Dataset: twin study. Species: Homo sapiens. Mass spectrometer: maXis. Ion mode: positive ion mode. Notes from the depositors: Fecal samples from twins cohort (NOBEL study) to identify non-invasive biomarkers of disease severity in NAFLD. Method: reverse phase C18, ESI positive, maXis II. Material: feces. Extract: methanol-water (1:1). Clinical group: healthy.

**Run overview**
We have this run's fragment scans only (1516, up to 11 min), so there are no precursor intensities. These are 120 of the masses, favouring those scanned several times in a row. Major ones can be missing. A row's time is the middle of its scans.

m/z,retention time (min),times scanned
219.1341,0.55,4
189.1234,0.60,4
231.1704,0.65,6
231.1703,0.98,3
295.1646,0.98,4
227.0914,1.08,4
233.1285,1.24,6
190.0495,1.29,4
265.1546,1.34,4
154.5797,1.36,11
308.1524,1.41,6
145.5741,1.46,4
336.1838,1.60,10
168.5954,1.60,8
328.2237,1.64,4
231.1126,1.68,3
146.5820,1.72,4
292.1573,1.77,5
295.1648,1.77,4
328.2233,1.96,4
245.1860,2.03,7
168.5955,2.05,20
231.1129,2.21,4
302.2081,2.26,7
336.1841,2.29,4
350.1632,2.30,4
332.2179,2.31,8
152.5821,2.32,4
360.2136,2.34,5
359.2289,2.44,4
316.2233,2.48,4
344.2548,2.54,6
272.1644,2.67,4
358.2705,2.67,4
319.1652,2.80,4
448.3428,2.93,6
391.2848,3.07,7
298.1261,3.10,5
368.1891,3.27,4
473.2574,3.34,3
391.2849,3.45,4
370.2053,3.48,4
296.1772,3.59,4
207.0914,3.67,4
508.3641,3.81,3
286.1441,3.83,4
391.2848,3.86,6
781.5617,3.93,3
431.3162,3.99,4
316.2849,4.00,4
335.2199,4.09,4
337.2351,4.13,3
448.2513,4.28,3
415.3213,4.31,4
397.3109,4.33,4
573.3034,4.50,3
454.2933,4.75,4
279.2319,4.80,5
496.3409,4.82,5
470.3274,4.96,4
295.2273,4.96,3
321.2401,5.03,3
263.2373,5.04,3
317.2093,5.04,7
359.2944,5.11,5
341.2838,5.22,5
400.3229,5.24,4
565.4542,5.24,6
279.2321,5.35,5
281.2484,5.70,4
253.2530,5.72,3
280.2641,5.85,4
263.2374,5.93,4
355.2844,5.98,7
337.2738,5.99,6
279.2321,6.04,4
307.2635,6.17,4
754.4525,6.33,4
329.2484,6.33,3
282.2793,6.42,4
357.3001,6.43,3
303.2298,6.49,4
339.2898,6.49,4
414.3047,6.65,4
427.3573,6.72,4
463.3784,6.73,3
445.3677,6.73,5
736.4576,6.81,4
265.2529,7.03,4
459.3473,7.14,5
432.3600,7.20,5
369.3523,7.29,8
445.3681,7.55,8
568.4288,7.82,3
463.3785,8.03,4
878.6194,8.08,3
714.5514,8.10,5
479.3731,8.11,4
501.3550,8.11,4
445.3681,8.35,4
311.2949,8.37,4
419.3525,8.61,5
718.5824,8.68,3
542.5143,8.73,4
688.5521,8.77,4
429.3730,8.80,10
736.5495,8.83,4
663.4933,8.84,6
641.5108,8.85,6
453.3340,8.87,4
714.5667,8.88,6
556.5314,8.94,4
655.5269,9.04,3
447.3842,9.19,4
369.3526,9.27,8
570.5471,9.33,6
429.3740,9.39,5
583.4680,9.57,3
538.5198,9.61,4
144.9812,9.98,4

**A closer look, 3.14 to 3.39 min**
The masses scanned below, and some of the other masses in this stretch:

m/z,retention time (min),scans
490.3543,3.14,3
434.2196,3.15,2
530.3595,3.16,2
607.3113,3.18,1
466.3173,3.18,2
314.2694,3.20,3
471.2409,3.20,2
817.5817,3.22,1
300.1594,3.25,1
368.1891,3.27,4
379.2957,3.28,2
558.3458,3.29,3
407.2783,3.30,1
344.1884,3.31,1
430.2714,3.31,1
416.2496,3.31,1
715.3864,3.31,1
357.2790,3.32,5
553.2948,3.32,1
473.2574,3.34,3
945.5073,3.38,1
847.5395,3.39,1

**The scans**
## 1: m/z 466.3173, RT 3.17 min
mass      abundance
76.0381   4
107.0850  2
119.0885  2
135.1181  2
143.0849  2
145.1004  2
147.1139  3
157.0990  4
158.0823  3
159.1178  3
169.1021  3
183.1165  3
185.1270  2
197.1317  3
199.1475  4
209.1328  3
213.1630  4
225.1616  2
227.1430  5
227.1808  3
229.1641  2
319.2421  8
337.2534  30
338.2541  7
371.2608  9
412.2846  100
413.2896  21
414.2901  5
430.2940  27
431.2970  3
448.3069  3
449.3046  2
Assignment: [M+H]+ of C26H43NO6, probably glycocholic acid, CC(CCC(=O)NCC(=O)O)C1CCC2C3C(O)CC4CC(O)CCC4(C)C3CC(O)C12C. Likely class: Steroids and steroid derivatives.
Peaks: 199.1475 C15H19+; 227.1430 C16H19O+; 319.2421 C24H31+; 412.2846 C26H38NO3+ (loss of 3 H2O); 430.2940 C26H40NO4+ (loss of 2 H2O)
Possible structures for C26H43NO6 [M+H]+ (probability): glycocholic acid, CC(CCC(=O)NCC(=O)O)C1CCC2C3C(O)CC4CC(O)CCC4(C)C3CC(O)C12C, p=0.89; something else, p=0.11

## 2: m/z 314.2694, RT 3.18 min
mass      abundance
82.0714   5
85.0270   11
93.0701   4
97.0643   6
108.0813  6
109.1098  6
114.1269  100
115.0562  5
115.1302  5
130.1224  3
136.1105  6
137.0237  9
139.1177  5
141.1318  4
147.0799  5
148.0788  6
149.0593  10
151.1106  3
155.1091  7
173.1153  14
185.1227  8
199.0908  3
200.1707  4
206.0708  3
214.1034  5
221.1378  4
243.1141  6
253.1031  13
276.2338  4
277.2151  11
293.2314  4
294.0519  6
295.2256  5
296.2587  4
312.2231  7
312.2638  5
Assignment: Composition C18H36NO3+; not identified further.
Peaks: 93.0701 C7H9+; 97.0643 C6H9O+; 108.0813 C7H10N+; 114.1269 C7H16N+; 147.0799 C10H11O+

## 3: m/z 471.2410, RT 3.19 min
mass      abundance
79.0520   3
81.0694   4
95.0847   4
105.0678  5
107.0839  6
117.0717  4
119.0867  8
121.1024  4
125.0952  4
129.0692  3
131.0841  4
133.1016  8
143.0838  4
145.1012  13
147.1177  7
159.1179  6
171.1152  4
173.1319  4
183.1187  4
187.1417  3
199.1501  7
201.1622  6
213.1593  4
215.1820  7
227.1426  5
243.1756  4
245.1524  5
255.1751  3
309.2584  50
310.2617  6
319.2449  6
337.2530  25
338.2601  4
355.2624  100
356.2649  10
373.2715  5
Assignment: Composition C24H39O7S+; not identified further. A better scan would help confirm this. Some main peaks are unassigned, so the spectrum may be mixed.

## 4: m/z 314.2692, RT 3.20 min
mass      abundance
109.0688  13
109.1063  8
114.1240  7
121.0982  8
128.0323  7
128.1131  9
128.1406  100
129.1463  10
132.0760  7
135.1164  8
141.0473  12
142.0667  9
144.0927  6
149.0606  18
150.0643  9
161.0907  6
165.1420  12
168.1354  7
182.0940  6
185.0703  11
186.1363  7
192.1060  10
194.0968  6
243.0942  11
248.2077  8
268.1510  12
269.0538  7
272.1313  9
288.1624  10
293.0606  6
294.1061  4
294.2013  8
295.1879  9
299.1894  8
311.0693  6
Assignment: Ion formula probably C18H36NO3+. Some main peaks are unassigned, so the spectrum may be mixed.

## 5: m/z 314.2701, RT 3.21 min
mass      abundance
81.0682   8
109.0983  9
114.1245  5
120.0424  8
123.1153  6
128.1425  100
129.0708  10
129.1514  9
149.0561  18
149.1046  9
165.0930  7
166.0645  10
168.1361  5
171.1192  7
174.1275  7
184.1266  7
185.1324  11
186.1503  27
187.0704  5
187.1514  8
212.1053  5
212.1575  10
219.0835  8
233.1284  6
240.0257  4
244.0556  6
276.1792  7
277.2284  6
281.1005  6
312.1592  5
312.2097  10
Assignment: Composition C18H36NO3+; not identified further. A better scan would help confirm this.
Peaks: 128.1425 C8H18N+ (loss of C10H18O3)

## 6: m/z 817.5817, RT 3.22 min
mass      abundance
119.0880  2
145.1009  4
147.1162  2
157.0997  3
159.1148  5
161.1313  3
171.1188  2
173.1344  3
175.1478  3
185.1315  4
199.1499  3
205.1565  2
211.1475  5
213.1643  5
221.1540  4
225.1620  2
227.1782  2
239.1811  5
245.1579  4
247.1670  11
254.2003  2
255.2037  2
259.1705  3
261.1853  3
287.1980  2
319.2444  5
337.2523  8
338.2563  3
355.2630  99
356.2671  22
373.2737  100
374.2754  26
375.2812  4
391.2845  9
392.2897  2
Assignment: Composition C48H81O10+; not identified further. Likely class: Steroids and steroid derivatives.
Peaks: 211.1475 C16H19+; 337.2523 C24H33O+; 355.2630 C24H35O2+; 373.2737 C24H37O3+; 391.2845 C24H39O4+

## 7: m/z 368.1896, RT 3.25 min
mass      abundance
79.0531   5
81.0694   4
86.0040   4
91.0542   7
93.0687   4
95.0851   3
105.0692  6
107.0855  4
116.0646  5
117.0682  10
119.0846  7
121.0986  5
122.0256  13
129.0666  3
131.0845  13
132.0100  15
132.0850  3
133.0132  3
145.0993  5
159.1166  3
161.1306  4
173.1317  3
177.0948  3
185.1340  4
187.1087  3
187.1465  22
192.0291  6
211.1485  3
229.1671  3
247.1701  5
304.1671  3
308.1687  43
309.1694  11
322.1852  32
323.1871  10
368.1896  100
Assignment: Ion formula probably C19H30NO4S+. A better scan would help confirm this.

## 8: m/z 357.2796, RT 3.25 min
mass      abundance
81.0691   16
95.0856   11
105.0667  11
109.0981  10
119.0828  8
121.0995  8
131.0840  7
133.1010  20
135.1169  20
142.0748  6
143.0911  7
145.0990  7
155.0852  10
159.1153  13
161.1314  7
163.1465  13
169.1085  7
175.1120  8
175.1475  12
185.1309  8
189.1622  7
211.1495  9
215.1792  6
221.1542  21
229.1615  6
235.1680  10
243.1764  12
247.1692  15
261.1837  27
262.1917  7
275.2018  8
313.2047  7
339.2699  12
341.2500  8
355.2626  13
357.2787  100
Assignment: Composition C24H37O2+; not identified further.

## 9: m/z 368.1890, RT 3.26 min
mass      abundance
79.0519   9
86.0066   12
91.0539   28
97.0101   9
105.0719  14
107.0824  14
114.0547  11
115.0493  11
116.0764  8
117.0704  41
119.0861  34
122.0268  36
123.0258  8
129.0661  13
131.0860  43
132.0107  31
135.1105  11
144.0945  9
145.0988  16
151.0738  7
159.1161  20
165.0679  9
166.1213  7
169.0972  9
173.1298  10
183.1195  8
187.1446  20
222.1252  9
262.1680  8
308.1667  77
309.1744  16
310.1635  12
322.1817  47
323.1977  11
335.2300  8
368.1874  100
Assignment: Ion formula probably C19H30NO4S+.
Peaks: 91.0539 C7H7+; 97.0101 C5H5S+; 114.0547 C5H8NO2+; 117.0704 C9H9+; 122.0268 C3H8NO2S+; 123.0258 C7H7S+; 131.0860 C10H11+; 132.0107 C4H6NO2S+; 159.1161 C12H15+; 166.1213 C10H16NO+; 183.1195 C11H19S+ (loss of C8H11NO4); 222.1252 C13H18O3+•; 308.1667 C17H26NO2S+ (loss of C2H4O2); 309.1744 C17H27NO2S+•; 322.1817 C18H28NO2S+ (loss of CH2O2); 368.1874 C19H30NO4S+ (precursor)

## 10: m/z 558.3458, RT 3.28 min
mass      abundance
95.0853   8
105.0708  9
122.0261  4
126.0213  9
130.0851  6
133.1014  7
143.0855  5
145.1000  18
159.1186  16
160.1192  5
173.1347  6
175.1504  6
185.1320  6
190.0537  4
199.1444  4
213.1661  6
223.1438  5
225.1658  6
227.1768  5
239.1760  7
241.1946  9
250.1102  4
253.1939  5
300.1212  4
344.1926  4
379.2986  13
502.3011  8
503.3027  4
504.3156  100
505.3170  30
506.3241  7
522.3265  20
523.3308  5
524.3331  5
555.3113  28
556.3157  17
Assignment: Composition C29H52NO7S+; not identified further.

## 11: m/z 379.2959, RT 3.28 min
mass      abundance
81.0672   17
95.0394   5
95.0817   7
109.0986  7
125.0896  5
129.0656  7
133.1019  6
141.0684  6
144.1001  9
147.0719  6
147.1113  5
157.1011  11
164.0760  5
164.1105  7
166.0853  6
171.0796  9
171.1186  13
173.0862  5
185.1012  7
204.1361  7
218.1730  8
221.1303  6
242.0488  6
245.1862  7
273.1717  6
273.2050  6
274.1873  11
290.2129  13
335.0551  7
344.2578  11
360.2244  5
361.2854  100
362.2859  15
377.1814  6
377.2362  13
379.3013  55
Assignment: Precursor loses H2O + NH3 to 344.2578. Small ions: 157.1011 C12H13+, 129.0656 C5H9N2O2+. No confident formula. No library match.

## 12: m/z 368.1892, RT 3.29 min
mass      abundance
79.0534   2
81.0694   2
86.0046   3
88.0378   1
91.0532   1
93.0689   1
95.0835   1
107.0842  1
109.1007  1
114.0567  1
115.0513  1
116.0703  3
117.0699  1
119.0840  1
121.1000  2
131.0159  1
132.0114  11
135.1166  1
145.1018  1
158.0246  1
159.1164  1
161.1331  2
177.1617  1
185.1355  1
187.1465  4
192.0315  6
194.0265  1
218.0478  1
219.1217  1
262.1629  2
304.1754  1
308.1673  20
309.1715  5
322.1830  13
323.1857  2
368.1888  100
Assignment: Likely formula C19H29NO4S ([M+H]+, ion C19H30NO4S+).
Peaks: 79.0534 C6H7+; 81.0694 C6H9+; 91.0532 C7H7+; 93.0689 C7H9+; 107.0842 C8H11+; 109.1007 C8H13+; 116.0703 C5H10NO2+; 117.0699 C9H9+; 121.1000 C9H13+; 131.0159 C5H7O2S+; 132.0114 C4H6NO2S+; 135.1166 C10H15+; 187.1465 C14H19+ (loss of C5H11NO4S); 192.0315 C6H10NO4S+ (loss of C13H20); 218.0478 C8H12NO4S+ (loss of C11H18); 308.1673 C17H26NO2S+ (loss of C2H4O2); 322.1830 C18H28NO2S+ (loss of CH2O2); 368.1888 C19H30NO4S+ (precursor)

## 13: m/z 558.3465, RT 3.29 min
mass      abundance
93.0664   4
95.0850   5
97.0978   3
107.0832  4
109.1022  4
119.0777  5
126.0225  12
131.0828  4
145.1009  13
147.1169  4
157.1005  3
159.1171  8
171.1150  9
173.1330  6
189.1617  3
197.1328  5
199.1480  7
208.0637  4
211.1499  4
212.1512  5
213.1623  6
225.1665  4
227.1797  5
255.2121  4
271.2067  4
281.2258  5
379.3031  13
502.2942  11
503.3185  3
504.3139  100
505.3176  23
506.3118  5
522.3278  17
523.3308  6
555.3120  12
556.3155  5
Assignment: [M+H]+ of C29H51NO7S; a weak lead is CC(CCCC(C)C1CCC2C3C(O)CC4CC(O)CCC4(C)C3CC(O)C12C)C(=O)NCCS(=O)(=O)O or something close to it. Likely class: Steroids and steroid derivatives.
Peaks: 95.0850 C7H11+; 145.1009 C11H13+; 147.1169 C11H15+; 159.1171 C12H15+; 197.1328 C15H17+; 199.1480 C15H19+; 213.1623 C16H21+; 281.2258 C21H29+; 502.2942 C26H46O7S+•; 504.3139 C29H46NO4S+ (loss of 3 H2O); 506.3118 C25H48NO7S+ (loss of C4H4)
Possible structures for C29H51NO7S [M+H]+ (probability): CC(CCCC(C)C1CCC2C3C(O)CC4CC(O)CCC4(C)C3CC(O)C12C)C(=O)NCCS(=O)(=O)O, p=0.40; CC(CCCC(C)C1CCC2C3C(O)CC4CC(O)CC(O)C4(C)C3CCC12C)C(=O)NCCS(=O)(=O)O, p=0.06; something else, p=0.54

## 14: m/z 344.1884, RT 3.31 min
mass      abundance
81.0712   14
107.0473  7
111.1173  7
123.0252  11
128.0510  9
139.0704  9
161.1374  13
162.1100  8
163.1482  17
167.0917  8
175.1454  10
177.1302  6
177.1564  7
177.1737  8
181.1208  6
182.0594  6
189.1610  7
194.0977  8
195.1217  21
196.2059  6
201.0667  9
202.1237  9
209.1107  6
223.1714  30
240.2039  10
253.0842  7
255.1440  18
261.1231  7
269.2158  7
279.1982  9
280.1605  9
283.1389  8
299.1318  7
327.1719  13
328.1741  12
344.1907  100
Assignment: Small ions: 163.1482 C12H19+. No confident formula. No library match.

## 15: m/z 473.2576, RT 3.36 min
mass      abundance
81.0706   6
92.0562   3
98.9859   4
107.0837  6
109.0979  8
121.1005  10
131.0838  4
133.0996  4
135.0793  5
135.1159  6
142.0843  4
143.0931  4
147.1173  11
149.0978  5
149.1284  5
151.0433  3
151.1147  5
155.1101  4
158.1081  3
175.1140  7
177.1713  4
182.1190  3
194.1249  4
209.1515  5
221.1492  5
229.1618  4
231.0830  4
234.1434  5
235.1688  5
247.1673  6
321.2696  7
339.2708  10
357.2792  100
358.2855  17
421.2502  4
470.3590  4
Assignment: Likely formula C24H40O7S ([M+H]+, ion C24H41O7S+).

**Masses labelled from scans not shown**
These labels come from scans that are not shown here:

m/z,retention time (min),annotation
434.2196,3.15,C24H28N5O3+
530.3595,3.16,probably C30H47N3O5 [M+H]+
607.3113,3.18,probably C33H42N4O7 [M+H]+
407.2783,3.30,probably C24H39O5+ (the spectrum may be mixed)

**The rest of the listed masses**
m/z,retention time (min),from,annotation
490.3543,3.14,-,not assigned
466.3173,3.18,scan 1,"likely glycocholic acid, C26H43NO6 [M+H]+"
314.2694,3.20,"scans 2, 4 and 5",C18H36NO3+
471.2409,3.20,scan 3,probably C24H39O7S+ (the spectrum may be mixed)
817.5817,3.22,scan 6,C48H81O10+
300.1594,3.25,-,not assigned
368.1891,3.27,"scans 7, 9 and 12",probably C19H29NO4S [M+H]+
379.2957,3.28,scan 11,not assigned
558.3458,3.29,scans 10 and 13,"tentatively CC(CCCC(C)C1CCC2C3C(O)CC4CC(O)CCC4(C)C3CC(O)C12C)C(=O)NCCS(=O)(=O)O or an isomer, C29H51NO7S [M+H]+"
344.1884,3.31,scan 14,not assigned
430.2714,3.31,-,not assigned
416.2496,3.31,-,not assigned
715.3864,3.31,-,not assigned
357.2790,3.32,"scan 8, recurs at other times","probably C24H37O2+ (perhaps background, or a peak's tail)"
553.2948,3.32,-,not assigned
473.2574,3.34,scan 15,probably C24H40O7S [M+H]+
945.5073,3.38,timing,probably [2M+H]+ of the molecule that gives 473.2574 (C24H40O7S)
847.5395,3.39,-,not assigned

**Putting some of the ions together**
- At 3.34 min, 2 masses probably come from one molecule, C24H40O7S: 473.2574 [M+H]+ and 945.5073 [2M+H]+.